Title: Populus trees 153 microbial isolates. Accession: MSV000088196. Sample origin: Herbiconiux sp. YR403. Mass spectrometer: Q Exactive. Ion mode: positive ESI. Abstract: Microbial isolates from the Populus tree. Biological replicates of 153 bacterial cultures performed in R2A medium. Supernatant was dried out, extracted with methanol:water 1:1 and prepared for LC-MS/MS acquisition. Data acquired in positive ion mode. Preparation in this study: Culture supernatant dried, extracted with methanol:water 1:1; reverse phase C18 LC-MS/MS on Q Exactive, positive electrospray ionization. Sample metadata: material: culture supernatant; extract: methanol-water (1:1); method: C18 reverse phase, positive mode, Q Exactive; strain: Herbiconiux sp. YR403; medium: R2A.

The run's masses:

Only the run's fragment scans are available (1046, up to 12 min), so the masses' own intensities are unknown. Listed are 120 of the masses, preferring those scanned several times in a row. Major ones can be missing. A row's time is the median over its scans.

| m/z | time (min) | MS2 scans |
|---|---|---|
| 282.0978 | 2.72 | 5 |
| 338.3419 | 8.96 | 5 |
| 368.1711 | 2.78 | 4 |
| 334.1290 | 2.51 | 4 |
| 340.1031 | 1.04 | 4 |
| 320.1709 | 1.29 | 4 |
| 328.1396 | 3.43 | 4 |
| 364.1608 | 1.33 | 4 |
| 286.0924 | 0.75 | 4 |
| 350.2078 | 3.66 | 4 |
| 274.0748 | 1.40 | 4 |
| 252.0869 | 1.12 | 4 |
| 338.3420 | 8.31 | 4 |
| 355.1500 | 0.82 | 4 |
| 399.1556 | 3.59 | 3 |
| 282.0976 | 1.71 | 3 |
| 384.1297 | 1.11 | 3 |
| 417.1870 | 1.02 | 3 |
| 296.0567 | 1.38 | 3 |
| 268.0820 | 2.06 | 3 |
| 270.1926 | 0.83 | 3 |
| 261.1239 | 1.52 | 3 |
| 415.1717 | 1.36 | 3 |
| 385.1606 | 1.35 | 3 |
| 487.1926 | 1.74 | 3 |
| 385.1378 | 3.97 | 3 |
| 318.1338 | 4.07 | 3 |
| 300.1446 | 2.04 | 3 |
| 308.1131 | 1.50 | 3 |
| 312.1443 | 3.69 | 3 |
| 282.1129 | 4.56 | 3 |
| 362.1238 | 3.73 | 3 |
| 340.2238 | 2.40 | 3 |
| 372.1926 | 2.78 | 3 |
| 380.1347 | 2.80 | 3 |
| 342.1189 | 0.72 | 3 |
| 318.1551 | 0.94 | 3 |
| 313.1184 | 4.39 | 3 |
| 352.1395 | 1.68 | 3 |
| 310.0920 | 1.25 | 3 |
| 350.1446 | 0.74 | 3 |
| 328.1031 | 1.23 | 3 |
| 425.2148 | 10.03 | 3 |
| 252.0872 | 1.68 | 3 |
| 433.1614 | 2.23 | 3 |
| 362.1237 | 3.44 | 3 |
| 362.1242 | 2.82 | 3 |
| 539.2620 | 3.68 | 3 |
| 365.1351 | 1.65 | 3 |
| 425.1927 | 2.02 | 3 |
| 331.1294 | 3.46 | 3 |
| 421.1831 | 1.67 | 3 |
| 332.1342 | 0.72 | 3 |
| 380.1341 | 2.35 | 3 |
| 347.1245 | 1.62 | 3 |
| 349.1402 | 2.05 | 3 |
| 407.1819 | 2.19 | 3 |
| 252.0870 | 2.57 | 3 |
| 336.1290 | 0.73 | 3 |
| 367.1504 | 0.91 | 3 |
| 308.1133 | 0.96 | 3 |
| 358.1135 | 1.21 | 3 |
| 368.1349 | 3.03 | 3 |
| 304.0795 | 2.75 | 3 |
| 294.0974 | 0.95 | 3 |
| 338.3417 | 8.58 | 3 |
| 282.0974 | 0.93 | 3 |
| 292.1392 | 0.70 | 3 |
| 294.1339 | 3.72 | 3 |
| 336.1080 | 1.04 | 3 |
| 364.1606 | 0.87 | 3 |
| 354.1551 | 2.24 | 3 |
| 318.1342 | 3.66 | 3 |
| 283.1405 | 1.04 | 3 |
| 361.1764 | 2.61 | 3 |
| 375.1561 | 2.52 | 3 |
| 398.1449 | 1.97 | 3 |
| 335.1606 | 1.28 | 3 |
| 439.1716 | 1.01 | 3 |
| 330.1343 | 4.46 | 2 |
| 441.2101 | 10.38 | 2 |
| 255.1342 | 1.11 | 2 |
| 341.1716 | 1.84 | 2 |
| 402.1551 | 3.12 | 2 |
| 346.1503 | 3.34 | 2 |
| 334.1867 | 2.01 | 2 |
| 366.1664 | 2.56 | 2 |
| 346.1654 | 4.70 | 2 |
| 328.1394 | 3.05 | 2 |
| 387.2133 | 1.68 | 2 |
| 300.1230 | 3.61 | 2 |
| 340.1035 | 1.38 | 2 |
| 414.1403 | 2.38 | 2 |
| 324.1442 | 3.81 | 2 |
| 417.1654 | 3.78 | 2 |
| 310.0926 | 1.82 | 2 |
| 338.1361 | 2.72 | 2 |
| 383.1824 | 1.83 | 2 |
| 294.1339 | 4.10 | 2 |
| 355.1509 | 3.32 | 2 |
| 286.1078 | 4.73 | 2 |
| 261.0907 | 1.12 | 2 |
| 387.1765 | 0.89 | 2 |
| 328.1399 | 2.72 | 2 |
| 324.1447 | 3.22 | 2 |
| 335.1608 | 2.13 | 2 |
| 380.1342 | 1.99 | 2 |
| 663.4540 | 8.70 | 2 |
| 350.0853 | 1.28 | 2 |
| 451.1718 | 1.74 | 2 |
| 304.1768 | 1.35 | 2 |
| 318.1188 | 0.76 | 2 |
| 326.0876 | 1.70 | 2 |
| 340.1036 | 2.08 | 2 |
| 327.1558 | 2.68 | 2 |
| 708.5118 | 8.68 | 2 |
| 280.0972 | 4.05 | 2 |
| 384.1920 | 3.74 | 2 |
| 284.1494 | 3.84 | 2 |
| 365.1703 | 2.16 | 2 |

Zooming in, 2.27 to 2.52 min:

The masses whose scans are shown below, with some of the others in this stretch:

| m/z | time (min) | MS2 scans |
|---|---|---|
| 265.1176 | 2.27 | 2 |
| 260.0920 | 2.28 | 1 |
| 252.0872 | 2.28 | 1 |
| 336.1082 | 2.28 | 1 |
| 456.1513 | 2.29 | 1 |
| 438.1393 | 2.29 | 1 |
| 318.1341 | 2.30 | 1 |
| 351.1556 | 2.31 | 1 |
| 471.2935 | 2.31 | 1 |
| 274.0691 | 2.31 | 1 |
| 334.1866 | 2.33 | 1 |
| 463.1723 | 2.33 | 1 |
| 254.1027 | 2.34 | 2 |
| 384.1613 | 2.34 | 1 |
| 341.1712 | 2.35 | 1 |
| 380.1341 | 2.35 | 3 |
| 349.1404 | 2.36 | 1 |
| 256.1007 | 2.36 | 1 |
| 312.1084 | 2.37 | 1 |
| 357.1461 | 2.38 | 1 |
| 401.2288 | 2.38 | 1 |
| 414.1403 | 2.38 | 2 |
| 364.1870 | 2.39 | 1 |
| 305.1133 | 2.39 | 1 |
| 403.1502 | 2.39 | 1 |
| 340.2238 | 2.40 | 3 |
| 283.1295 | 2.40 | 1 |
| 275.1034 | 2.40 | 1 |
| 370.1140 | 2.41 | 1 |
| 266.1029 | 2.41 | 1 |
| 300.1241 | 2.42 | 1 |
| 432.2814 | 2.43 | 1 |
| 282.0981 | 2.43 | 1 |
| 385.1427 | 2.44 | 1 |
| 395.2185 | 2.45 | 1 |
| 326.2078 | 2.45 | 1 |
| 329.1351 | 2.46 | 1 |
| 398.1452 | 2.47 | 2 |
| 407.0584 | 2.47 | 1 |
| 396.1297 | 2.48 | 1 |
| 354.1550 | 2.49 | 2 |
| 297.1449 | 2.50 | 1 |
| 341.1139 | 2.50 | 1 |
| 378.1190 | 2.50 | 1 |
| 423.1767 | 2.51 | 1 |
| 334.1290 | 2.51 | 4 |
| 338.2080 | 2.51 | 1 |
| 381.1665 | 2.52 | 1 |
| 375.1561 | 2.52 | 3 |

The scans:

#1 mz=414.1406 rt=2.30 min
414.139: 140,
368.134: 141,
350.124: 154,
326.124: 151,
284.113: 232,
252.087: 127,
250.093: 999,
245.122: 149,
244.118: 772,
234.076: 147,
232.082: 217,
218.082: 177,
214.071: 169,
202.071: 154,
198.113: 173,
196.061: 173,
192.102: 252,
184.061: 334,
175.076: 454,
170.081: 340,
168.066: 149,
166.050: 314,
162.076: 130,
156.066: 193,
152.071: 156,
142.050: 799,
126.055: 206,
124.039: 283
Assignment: Ion formula probably C18H24NO10+. Confidence 0.57.
Annotated peaks:
  414.139: C18H24NO10+ precursor
  368.134: C17H22NO8+ (loss of CH2O2)
  350.124: C17H20NO7+ (loss of CH2O2 + H2O)
  326.124: C15H20NO7+ (loss of C3H4O3)
  284.113: C13H18NO6+ (loss of C5H6O4)
  252.087: C12H14NO5+ (loss of C6H10O5)
  250.093: C9H16NO7+ (loss of C9H8O3)
  244.118: C11H18NO5+ (loss of C7H6O5)
  234.076: C12H12NO4+ (loss of C6H12O6)
  232.082: C9H14NO6+ (loss of C9H10O4)
  218.082: C12H12NO3+ (loss of C6H12O7)
  214.071: C9H12NO5+
  202.071: C8H12NO5+
  198.113: C10H16NO3+
  196.061: C9H10NO4+
  192.102: C11H14NO2+
  184.061: C8H10NO4+
  175.076: C11H11O2+
  170.081: C8H12NO3+
  168.066: C8H10NO3+
  166.050: C8H8NO3+
  162.076: C6H12NO4+
  156.066: C7H10NO3+
  152.071: C8H10NO2+
  142.050: C6H8NO3+
  124.039: C6H6NO2+
Candidates for C18H23NO10 [M+H]+, with the chance of each:
  COC(=O)C1=CC2OC(C)=NC2C(C(OC(C)=O)C(COC(C)=O)OC(C)=O)O1: 0.45
  none of these: 0.55

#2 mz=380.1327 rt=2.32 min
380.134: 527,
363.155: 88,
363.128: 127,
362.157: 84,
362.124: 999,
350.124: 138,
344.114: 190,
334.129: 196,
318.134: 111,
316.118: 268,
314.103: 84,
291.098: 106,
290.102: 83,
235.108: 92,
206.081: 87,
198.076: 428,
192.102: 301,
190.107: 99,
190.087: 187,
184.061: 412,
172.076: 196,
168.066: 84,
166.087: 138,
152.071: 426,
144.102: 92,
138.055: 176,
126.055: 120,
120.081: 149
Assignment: C18H22NO8+; most likely C18H21NO8 as [M+H]+. No structure assigned. This scan alone may not settle the call. Confidence 0.77.
Annotated peaks:
  380.134: C18H22NO8+ precursor
  362.124: C18H20NO7+ (loss of H2O)
  350.124: C17H20NO7+ (loss of CH2O)
  344.114: C18H18NO6+ (loss of 2 H2O)
  334.129: C17H20NO6+ (loss of CH2O2)
  318.134: C17H20NO5+ (loss of CH2O3)
  316.118: C17H18NO5+ (loss of CH2O2 + H2O)
  314.103: C17H16NO5+
  290.102: C15H16NO5+ (loss of C3H6O3)
  206.081: C11H12NO3+ (loss of C7H10O5)
  198.076: C9H12NO4+ (loss of C9H10O4)
  192.102: C11H14NO2+ (loss of C7H8O6)
  190.107: C8H16NO4+ (loss of C10H6O4)
  190.087: C11H12NO2+ (loss of C7H10O6)
  184.061: C8H10NO4+ (loss of C10H12O4)
  172.076: C11H10NO+
  168.066: C8H10NO3+
  166.087: C9H12NO2+
  152.071: C8H10NO2+
  144.102: C7H14NO2+
  138.055: C7H8NO2+
  120.081: C8H10N+

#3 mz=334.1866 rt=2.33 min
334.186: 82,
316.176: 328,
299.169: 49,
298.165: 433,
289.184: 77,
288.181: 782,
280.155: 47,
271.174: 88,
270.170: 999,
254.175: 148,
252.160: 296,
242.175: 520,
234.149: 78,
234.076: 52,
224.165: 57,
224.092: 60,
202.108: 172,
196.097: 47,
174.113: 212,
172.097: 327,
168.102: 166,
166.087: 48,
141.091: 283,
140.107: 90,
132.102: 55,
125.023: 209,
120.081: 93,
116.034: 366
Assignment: C15H28NO7+; most likely C15H27NO7 as [M+H]+. No structure assigned. Confidence 0.97.
Annotated peaks:
  334.186: C15H28NO7+ precursor
  316.176: C15H26NO6+ (loss of H2O)
  298.165: C15H24NO5+ (loss of 2 H2O)
  288.181: C14H26NO5+ (loss of CH2O2)
  280.155: C15H22NO4+ (loss of 3 H2O)
  270.170: C14H24NO4+ (loss of CH2O2 + H2O)
  254.175: C14H24NO3+ (loss of CH4O4)
  252.160: C14H22NO3+
  242.175: C13H24NO3+ (loss of C2H4O4)
  234.149: C14H20NO2+
  224.165: C13H22NO2+ (loss of C2H6O5)
  202.108: C9H16NO4+ (loss of C6H12O3)
  174.113: C8H16NO3+ (loss of C7H12O4)
  172.097: C8H14NO3+ (loss of C7H14O4)
  168.102: C9H14NO2+ (loss of C6H14O5)
  166.087: C9H12NO2+
  141.091: C8H13O2+ (loss of C7H15NO5)
  140.107: C8H14NO+ (loss of C7H14O6)
  132.102: C6H14NO2+
  125.023: C6H5O3+
  120.081: C8H10N+
  116.034: C4H6NO3+

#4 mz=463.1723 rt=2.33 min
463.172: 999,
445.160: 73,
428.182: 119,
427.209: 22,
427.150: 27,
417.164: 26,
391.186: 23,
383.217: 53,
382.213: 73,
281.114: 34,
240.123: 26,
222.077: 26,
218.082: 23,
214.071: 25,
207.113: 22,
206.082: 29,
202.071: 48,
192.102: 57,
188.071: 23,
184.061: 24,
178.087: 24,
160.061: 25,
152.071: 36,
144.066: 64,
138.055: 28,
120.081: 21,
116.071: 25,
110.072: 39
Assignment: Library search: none. No formula scored well. Neutral losses: 2 H2O to 427.150. Small ions: 160.061 C6H10NO4+, 152.071 C8H10NO2+, 144.066 C6H10NO3+, 138.055 C7H8NO2+, 120.081 C8H10N+, 116.071 C5H10NO2+, 110.072 C5H8N3+. Commonly read as 120.081 (phenylalanine immonium), 110.072 (histidine immonium), though other structures fit.

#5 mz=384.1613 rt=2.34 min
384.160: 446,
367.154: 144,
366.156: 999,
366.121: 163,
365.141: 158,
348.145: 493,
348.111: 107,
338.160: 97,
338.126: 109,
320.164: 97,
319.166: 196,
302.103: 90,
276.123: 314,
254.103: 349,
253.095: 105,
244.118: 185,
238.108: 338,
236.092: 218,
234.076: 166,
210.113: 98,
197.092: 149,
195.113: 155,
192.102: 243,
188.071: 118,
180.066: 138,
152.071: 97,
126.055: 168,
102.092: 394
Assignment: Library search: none. No formula scored well. Small ions: 152.071 C8H10NO2+, 102.092 C5H12NO+.

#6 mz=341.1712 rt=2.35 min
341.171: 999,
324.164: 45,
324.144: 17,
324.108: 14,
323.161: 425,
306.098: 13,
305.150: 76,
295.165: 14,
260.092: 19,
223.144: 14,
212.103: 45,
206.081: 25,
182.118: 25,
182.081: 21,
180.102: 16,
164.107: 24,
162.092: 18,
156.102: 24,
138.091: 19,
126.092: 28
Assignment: C16H25N2O6+; most likely C16H24N2O6 as [M+H]+. No structure assigned. Confidence 0.83.
Annotated peaks:
  341.171: C16H25N2O6+ precursor
  324.144: C16H22NO6+ (loss of NH3)
  323.161: C16H23N2O5+ (loss of H2O)
  305.150: C16H21N2O4+ (loss of 2 H2O)
  260.092: C14H14NO4+
  206.081: C11H12NO3+ (loss of C5H13NO3)
  182.118: C10H16NO2+ (loss of C6H9NO4)
  182.081: C9H12NO3+ (loss of C7H13NO3)
  164.107: C10H14NO+ (loss of C6H11NO5)
  162.092: C10H12NO+ (loss of C6H13NO5)
  156.102: C8H14NO2+ (loss of C8H11NO4)
  138.091: C8H12NO+
  126.092: C7H12NO+

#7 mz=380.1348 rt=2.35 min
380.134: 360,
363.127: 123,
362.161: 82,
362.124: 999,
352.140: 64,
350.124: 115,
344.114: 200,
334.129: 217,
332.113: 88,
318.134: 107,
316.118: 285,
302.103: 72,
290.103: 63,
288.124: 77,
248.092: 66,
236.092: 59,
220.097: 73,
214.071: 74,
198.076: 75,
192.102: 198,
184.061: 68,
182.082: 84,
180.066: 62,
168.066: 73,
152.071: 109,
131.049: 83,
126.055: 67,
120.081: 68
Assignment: The ion is C18H22NO8+. Confidence 1.00.
Annotated peaks:
  380.134: C18H22NO8+ precursor
  362.124: C18H20NO7+ (loss of H2O)
  352.140: C17H22NO7+ (loss of CO)
  350.124: C17H20NO7+ (loss of CH2O)
  344.114: C18H18NO6+ (loss of 2 H2O)
  334.129: C17H20NO6+ (loss of CH2O2)
  332.113: C17H18NO6+ (loss of CH4O2)
  318.134: C17H20NO5+ (loss of CH2O3)
  316.118: C17H18NO5+ (loss of CH2O2 + H2O)
  302.103: C16H16NO5+ (loss of C2H6O3)
  290.103: C15H16NO5+ (loss of C3H6O3)
  288.124: C16H18NO4+ (loss of C2H4O4)
  248.092: C13H14NO4+ (loss of C5H8O4)
  236.092: C12H14NO4+ (loss of C6H8O4)
  220.097: C12H14NO3+ (loss of C6H8O5)
  214.071: C9H12NO5+ (loss of C9H10O3)
  198.076: C9H12NO4+ (loss of C9H10O4)
  192.102: C11H14NO2+ (loss of C7H8O6)
  184.061: C8H10NO4+ (loss of C10H12O4)
  182.082: C9H12NO3+ (loss of C9H10O5)
  180.066: C9H10NO3+
  168.066: C8H10NO3+
  152.071: C8H10NO2+
  131.049: C9H7O+
  120.081: C8H10N+

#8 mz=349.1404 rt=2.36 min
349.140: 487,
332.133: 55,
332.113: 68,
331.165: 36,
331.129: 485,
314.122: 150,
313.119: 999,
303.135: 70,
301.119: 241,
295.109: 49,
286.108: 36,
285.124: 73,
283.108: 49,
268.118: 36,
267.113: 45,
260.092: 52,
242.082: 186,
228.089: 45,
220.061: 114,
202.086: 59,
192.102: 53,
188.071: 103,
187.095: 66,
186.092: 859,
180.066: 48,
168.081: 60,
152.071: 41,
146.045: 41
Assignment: C17H21N2O6+; most likely C17H20N2O6 as [M+H]+. No structure assigned. Confidence 0.73.
Annotated peaks:
  349.140: C17H21N2O6+ precursor
  332.113: C17H18NO6+ (loss of NH3)
  331.129: C17H19N2O5+ (loss of H2O)
  313.119: C17H17N2O4+ (loss of 2 H2O)
  303.135: C16H19N2O4+ (loss of CH2O2)
  301.119: C16H17N2O4+ (loss of CH4O2)
  295.109: C17H15N2O3+ (loss of 3 H2O)
  285.124: C16H17N2O3+ (loss of CH2O2 + H2O)
  283.108: C16H15N2O3+
  267.113: C16H15N2O2+
  260.092: C14H14NO4+ (loss of C3H7NO2)
  242.082: C14H12NO3+ (loss of C3H9NO3)
  220.061: C11H10NO4+ (loss of C6H11NO2)
  202.086: C12H12NO2+ (loss of C5H9NO4)
  192.102: C11H14NO2+ (loss of C6H7NO4)
  188.071: C11H10NO2+ (loss of C6H11NO4)
  186.092: C12H12NO+ (loss of C5H9NO5)
  180.066: C9H10NO3+ (loss of C8H11NO3)
  168.081: C12H10N+ (loss of C5H11NO6)
  152.071: C8H10NO2+ (loss of C9H11NO4)
  146.045: C5H8NO4+

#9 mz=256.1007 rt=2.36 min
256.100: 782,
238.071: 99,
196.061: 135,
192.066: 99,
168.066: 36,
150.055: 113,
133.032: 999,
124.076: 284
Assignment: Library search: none. Candidate ion formulas, none certain: C12H18NO3S+ 0.49. Small ions: 124.076 C7H10NO+.

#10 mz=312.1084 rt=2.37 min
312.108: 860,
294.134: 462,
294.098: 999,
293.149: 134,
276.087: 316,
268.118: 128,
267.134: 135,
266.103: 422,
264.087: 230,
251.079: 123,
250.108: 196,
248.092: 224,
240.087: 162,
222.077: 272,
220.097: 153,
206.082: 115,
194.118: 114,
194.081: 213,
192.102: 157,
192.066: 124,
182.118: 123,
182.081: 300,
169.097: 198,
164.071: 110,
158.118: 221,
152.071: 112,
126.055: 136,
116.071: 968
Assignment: C14H18NO7+; most likely C14H17NO7 as [M+H]+. No structure assigned. Confidence 0.83.
Annotated peaks:
  312.108: C14H18NO7+ precursor
  294.098: C14H16NO6+ (loss of H2O)
  276.087: C14H14NO5+ (loss of 2 H2O)
  268.118: C13H18NO5+ (loss of CO2)
  266.103: C13H16NO5+ (loss of CH2O2)
  264.087: C13H14NO5+ (loss of CH4O2)
  251.079: C12H13NO5+•
  250.108: C13H16NO4+ (loss of CH2O3)
  248.092: C13H14NO4+ (loss of CH2O2 + H2O)
  240.087: C11H14NO5+ (loss of C3H4O2)
  222.077: C11H12NO4+ (loss of C3H6O3)
  220.097: C12H14NO3+ (loss of C2H4O4)
  206.082: C11H12NO3+ (loss of C3H6O4)
  194.118: C11H16NO2+ (loss of C3H2O5)
  194.081: C10H12NO3+ (loss of C4H6O4)
  192.102: C11H14NO2+ (loss of C3H4O5)
  192.066: C10H10NO3+ (loss of C4H8O4)
  182.118: C10H16NO2+ (loss of C4H2O5)
  182.081: C9H12NO3+ (loss of C5H6O4)
  164.071: C9H10NO2+ (loss of C5H8O5)
  152.071: C8H10NO2+ (loss of C6H8O5)
  116.071: C5H10NO2+ (loss of C9H8O5)
Candidates for C14H17NO7 [M+H]+, with the chance of each:
  O=C(O)CCC(NC(Cc1ccc(O)cc1)C(=O)O)C(=O)O: 0.15
  none of these: 0.85

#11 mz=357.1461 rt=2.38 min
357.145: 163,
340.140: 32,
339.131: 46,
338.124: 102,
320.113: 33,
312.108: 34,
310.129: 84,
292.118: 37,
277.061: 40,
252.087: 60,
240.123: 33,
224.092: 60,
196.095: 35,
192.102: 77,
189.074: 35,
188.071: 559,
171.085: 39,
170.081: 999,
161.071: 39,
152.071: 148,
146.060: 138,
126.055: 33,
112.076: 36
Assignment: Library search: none. No formula scored well. Small ions: 170.081 C8H12NO3+, 152.071 C8H10NO2+.

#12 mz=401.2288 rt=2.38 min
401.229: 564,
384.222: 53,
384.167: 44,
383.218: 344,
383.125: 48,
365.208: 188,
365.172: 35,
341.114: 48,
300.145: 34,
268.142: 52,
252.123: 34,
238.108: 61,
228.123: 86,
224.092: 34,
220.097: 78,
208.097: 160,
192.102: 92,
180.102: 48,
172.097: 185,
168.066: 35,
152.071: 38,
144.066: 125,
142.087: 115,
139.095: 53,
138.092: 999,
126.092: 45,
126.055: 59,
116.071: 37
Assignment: Formula only (level 4): C19H32N2O7, [M+H]+.
Annotated peaks:
  401.229: C19H33N2O7+ precursor
  383.218: C19H31N2O6+ (loss of H2O)
  365.208: C19H29N2O5+ (loss of 2 H2O)
  238.108: C12H16NO4+ (loss of C7H17NO3)
  228.123: C11H18NO4+ (loss of C8H15NO3)
  220.097: C12H14NO3+
  208.097: C11H14NO3+ (loss of C8H19NO4)
  192.102: C11H14NO2+
  180.102: C10H14NO2+
  172.097: C8H14NO3+
  144.066: C6H10NO3+
  142.087: C7H12NO2+
  138.092: C8H12NO+
  126.092: C7H12NO+

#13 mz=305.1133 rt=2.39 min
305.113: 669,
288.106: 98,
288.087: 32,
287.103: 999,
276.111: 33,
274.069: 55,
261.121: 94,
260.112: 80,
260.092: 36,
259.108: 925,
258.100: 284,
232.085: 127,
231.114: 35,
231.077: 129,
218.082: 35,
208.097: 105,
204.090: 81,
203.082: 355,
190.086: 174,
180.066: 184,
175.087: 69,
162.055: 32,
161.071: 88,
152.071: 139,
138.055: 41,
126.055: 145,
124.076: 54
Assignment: C15H17N2O5+; most likely C15H16N2O5 as [M+H]+. No structure assigned. Confidence 0.92.
Annotated peaks:
  305.113: C15H17N2O5+ precursor
  287.103: C15H15N2O4+ (loss of H2O)
  259.108: C14H15N2O3+ (loss of CH2O2)
  258.100: C14H14N2O3+•
  232.085: C12H12N2O3+•
  231.077: C12H11N2O3+ (loss of C3H6O2)
  208.097: C11H14NO3+ (loss of C4H3NO2)
  203.082: C11H11N2O2+ (loss of C4H6O3)
  190.086: C11H12NO2+ (loss of C4H5NO3)
  180.066: C9H10NO3+ (loss of C6H7NO2)
  175.087: C10H11N2O+ (loss of C5H6O4)
  161.071: C9H9N2O+ (loss of C6H8O4)
  152.071: C8H10NO2+ (loss of C7H7NO3)
  138.055: C7H8NO2+ (loss of C8H9NO3)
  124.076: C7H10NO+ (loss of C8H7NO4)

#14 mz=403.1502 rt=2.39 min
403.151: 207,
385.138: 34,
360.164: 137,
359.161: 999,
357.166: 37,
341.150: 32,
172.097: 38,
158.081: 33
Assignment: Ion formula probably C20H23N2O7+. Confidence 0.82.
Annotated peaks:
  403.151: C20H23N2O7+ precursor
  359.161: C19H23N2O5+ (loss of CO2)

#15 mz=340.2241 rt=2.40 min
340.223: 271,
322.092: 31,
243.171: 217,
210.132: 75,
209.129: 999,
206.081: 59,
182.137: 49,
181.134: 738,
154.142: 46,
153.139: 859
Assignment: C17H30N3O4+; most likely C17H29N3O4 as [M+H]+. No structure assigned. Confidence 0.98.
Annotated peaks:
  340.223: C17H30N3O4+ precursor
  243.171: C12H23N2O3+ (loss of C5H7NO)
  209.129: C11H17N2O2+ (loss of C6H13NO2)
  181.134: C10H17N2O+ (loss of C7H13NO3)
  153.139: C9H17N2+ (loss of C8H13NO4)

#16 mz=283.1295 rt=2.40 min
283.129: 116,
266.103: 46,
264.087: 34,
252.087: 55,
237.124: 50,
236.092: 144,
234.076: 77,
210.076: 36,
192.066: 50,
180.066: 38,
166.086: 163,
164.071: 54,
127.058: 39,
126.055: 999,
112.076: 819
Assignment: Ion formula probably C13H19N2O5+. Confidence 0.87.
Annotated peaks:
  283.129: C13H19N2O5+ precursor
  266.103: C13H16NO5+ (loss of NH3)
  252.087: C12H14NO5+ (loss of CH5N)
  237.124: C12H17N2O3+ (loss of CH2O2)
  236.092: C12H14NO4+ (loss of CH5NO)
  234.076: C12H12NO4+
  192.066: C10H10NO3+ (loss of C3H9NO2)
  166.086: C9H12NO2+ (loss of C4H7NO3)
  164.071: C9H10NO2+ (loss of C4H9NO3)
  112.076: C6H10NO+ (loss of C7H9NO4)

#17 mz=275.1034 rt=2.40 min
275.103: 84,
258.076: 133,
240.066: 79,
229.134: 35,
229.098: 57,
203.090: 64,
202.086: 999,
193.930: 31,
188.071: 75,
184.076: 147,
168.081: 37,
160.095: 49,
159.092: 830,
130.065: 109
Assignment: C14H15N2O4+; most likely C14H14N2O4 as [M+H]+. No structure assigned. Confidence 0.97.
Annotated peaks:
  275.103: C14H15N2O4+ precursor
  258.076: C14H12NO4+ (loss of NH3)
  240.066: C14H10NO3+ (loss of H2O + NH3)
  229.098: C13H13N2O2+ (loss of CH2O2)
  202.086: C12H12NO2+ (loss of C2H3NO2)
  188.071: C11H10NO2+ (loss of C3H5NO2)
  184.076: C12H10NO+ (loss of C2H5NO3)
  159.092: C10H11N2+ (loss of C4H4O4)
  130.065: C9H8N+ (loss of C5H7NO4)
Candidates for C14H14N2O4 [M+H]+, with the chance of each:
  CC1(C(=O)O)NC(C(=O)O)Cc2c1[nH]c1ccccc21: 0.31
  O=C(O)CC1NC(C(=O)O)Cc2c1[nH]c1ccccc21 (in silico): 0.09
  3-(1H-indol-3-yl)-2-(2-oxopropanoylamino)propanoic acid, CC(=O)C(=O)NC(Cc1c[nH]c2ccccc12)C(=O)O (in silico): 0.03
  none of these: 0.57

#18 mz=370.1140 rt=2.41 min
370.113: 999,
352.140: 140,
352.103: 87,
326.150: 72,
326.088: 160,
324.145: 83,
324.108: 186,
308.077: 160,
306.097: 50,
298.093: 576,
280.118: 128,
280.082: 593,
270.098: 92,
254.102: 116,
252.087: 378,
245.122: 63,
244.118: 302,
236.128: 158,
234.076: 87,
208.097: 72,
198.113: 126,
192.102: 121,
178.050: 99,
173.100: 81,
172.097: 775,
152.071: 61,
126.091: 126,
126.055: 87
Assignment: Ion formula probably C16H20NO9+. Confidence 0.81.
Annotated peaks:
  370.113: C16H20NO9+ precursor
  352.103: C16H18NO8+ (loss of H2O)
  326.088: C14H16NO8+ (loss of C2H4O)
  324.108: C15H18NO7+ (loss of CH2O2)
  308.077: C14H14NO7+ (loss of C2H6O2)
  306.097: C15H16NO6+ (loss of CH2O2 + H2O)
  298.093: C13H16NO7+ (loss of C3H4O2)
  280.118: C14H18NO5+ (loss of C2H2O4)
  280.082: C13H14NO6+ (loss of C3H6O3)
  270.098: C12H16NO6+ (loss of C4H4O3)
  254.102: C12H16NO5+ (loss of C4H4O4)
  252.087: C12H14NO5+ (loss of C4H6O4)
  236.128: C13H18NO3+ (loss of C3H2O6)
  234.076: C12H12NO4+ (loss of C4H8O5)
  208.097: C11H14NO3+ (loss of C5H6O6)
  198.113: C10H16NO3+ (loss of C6H4O6)
  192.102: C11H14NO2+ (loss of C5H6O7)
  178.050: C9H8NO3+ (loss of C7H12O6)
  172.097: C8H14NO3+ (loss of C8H6O6)
  152.071: C8H10NO2+
  126.091: C7H12NO+

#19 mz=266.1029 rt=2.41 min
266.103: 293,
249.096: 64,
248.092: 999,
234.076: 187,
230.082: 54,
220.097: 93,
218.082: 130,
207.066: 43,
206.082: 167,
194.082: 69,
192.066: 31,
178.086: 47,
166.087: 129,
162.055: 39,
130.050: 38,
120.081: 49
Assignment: The ion is C13H16NO5+. Confidence 1.00.
Annotated peaks:
  266.103: C13H16NO5+ precursor
  248.092: C13H14NO4+ (loss of H2O)
  234.076: C12H12NO4+ (loss of CH4O)
  230.082: C13H12NO3+ (loss of 2 H2O)
  220.097: C12H14NO3+ (loss of CH2O2)
  218.082: C12H12NO3+ (loss of CH4O2)
  207.066: C11H11O4+ (loss of C2H5NO)
  206.082: C11H12NO3+ (loss of C2H4O2)
  194.082: C10H12NO3+ (loss of C3H4O2)
  178.086: C10H12NO2+ (loss of C3H4O3)
  166.087: C9H12NO2+ (loss of C4H4O3)
  120.081: C8H10N+ (loss of C5H6O5)

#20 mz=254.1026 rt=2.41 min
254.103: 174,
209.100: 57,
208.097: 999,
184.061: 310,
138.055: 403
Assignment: The ion is C12H16NO5+. Confidence 0.99.
Annotated peaks:
  254.103: C12H16NO5+ precursor
  208.097: C11H14NO3+ (loss of CH2O2)
  184.061: C8H10NO4+ (loss of C4H6O)
  138.055: C7H8NO2+ (loss of C5H8O3)

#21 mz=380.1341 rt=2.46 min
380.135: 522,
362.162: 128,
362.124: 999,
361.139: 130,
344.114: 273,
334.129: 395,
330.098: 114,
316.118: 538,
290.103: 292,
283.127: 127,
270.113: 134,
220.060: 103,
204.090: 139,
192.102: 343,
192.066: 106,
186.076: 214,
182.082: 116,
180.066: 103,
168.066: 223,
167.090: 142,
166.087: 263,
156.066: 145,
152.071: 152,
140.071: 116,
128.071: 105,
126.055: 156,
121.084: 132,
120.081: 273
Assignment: C18H22NO8+; most likely C18H21NO8 as [M+H]+. No structure assigned. Confidence 0.83.
Annotated peaks:
  380.135: C18H22NO8+ precursor
  362.124: C18H20NO7+ (loss of H2O)
  344.114: C18H18NO6+ (loss of 2 H2O)
  334.129: C17H20NO6+ (loss of CH2O2)
  330.098: C17H16NO6+
  316.118: C17H18NO5+ (loss of CH2O2 + H2O)
  290.103: C15H16NO5+ (loss of C3H6O3)
  270.113: C16H16NO3+ (loss of C2H6O5)
  220.060: C11H10NO4+ (loss of C7H12O4)
  192.102: C11H14NO2+ (loss of C7H8O6)
  192.066: C10H10NO3+ (loss of C8H12O5)
  186.076: C8H12NO4+ (loss of C10H10O4)
  182.082: C9H12NO3+ (loss of C9H10O5)
  180.066: C9H10NO3+
  168.066: C8H10NO3+
  166.087: C9H12NO2+
  156.066: C7H10NO3+
  152.071: C8H10NO2+
  140.071: C7H10NO2+
  128.071: C6H10NO2+
  120.081: C8H10N+

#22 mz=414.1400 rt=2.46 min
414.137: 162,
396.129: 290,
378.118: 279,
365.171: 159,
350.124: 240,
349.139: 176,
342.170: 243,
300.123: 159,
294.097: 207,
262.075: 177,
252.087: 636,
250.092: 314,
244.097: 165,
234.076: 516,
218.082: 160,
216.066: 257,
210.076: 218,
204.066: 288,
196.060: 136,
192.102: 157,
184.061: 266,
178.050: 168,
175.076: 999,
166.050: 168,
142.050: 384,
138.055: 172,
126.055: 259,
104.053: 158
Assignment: C18H24NO10+; most likely C18H23NO10 as [M+H]+. No structure assigned. Confidence 0.83.
Annotated peaks:
  414.137: C18H24NO10+ precursor
  396.129: C18H22NO9+ (loss of H2O)
  378.118: C18H20NO8+ (loss of 2 H2O)
  350.124: C17H20NO7+ (loss of CH2O2 + H2O)
  300.123: C17H18NO4+
  294.097: C14H16NO6+ (loss of C4H8O4)
  252.087: C12H14NO5+ (loss of C6H10O5)
  250.092: C9H16NO7+ (loss of C9H8O3)
  244.097: C14H14NO3+ (loss of C4H10O7)
  234.076: C12H12NO4+ (loss of C6H12O6)
  218.082: C12H12NO3+ (loss of C6H12O7)
  216.066: C12H10NO3+ (loss of C6H14O7)
  210.076: C10H12NO4+
  204.066: C11H10NO3+
  196.060: C9H10NO4+
  192.102: C11H14NO2+
  184.061: C8H10NO4+
  178.050: C9H8NO3+
  175.076: C11H11O2+
  166.050: C8H8NO3+
  142.050: C6H8NO3+
  138.055: C7H8NO2+
Candidates for C18H23NO10 [M+H]+, with the chance of each:
  COC(=O)C1=CC2OC(C)=NC2C(C(OC(C)=O)C(COC(C)=O)OC(C)=O)O1: 0.29
  none of these: 0.71

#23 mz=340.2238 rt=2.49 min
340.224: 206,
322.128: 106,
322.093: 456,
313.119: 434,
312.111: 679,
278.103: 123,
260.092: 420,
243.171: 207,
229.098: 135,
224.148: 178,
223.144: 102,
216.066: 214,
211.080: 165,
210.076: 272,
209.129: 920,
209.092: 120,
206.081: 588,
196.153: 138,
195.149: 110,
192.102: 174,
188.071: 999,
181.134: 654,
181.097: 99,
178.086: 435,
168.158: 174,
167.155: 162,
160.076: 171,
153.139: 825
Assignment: The ion is C17H30N3O4+. This scan alone may not settle the call. Much of the strong signal is not assigned to this ion.

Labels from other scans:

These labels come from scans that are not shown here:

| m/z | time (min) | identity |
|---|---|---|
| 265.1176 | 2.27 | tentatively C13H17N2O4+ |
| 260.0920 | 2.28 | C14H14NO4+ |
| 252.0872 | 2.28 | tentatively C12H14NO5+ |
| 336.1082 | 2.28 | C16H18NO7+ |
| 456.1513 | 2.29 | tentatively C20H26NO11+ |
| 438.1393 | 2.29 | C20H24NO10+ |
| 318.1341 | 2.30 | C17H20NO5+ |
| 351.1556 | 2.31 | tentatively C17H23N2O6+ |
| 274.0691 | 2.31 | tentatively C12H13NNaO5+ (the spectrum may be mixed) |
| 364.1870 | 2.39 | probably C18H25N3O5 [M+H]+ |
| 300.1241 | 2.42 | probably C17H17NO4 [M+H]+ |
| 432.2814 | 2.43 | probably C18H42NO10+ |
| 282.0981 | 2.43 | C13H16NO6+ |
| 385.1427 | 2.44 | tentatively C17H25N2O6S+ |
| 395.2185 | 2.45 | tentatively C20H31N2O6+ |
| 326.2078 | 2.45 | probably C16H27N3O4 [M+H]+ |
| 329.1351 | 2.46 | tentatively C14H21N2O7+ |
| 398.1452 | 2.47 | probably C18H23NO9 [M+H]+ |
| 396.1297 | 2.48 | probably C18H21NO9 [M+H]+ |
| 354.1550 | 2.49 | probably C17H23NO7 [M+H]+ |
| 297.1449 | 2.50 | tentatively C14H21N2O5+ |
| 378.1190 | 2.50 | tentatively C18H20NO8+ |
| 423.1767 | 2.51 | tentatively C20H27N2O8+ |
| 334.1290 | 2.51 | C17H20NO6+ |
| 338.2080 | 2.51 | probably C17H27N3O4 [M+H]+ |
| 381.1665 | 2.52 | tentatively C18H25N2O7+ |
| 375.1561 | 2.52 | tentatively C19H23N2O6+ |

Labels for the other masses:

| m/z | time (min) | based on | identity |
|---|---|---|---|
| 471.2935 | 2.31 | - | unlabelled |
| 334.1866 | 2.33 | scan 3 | probably C15H27NO7 [M+H]+ |
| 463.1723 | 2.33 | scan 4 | unlabelled |
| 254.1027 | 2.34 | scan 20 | C12H16NO5+ |
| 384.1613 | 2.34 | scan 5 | unlabelled |
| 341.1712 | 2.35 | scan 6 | probably C16H24N2O6 [M+H]+ |
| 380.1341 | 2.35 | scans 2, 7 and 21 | probably C18H21NO8 [M+H]+ |
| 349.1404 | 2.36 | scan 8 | probably C17H20N2O6 [M+H]+ |
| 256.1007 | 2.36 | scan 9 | unlabelled |
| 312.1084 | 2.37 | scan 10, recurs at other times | probably C14H17NO7 [M+H]+ (perhaps background, or a peak's tail) |
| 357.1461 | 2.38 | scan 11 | unlabelled |
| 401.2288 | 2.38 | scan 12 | probably C19H32N2O7 [M+H]+ |
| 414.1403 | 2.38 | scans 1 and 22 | probably C18H23NO10 [M+H]+ |
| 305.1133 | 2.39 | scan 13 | probably C15H16N2O5 [M+H]+ |
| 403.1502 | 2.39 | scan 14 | tentatively C20H23N2O7+ |
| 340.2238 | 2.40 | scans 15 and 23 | probably C17H29N3O4 [M+H]+ |
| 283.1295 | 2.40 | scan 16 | tentatively C13H19N2O5+ |
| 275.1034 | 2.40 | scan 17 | probably C14H14N2O4 [M+H]+ |
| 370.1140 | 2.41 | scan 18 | tentatively C16H20NO9+ |
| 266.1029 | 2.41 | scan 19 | C13H16NO5+ |
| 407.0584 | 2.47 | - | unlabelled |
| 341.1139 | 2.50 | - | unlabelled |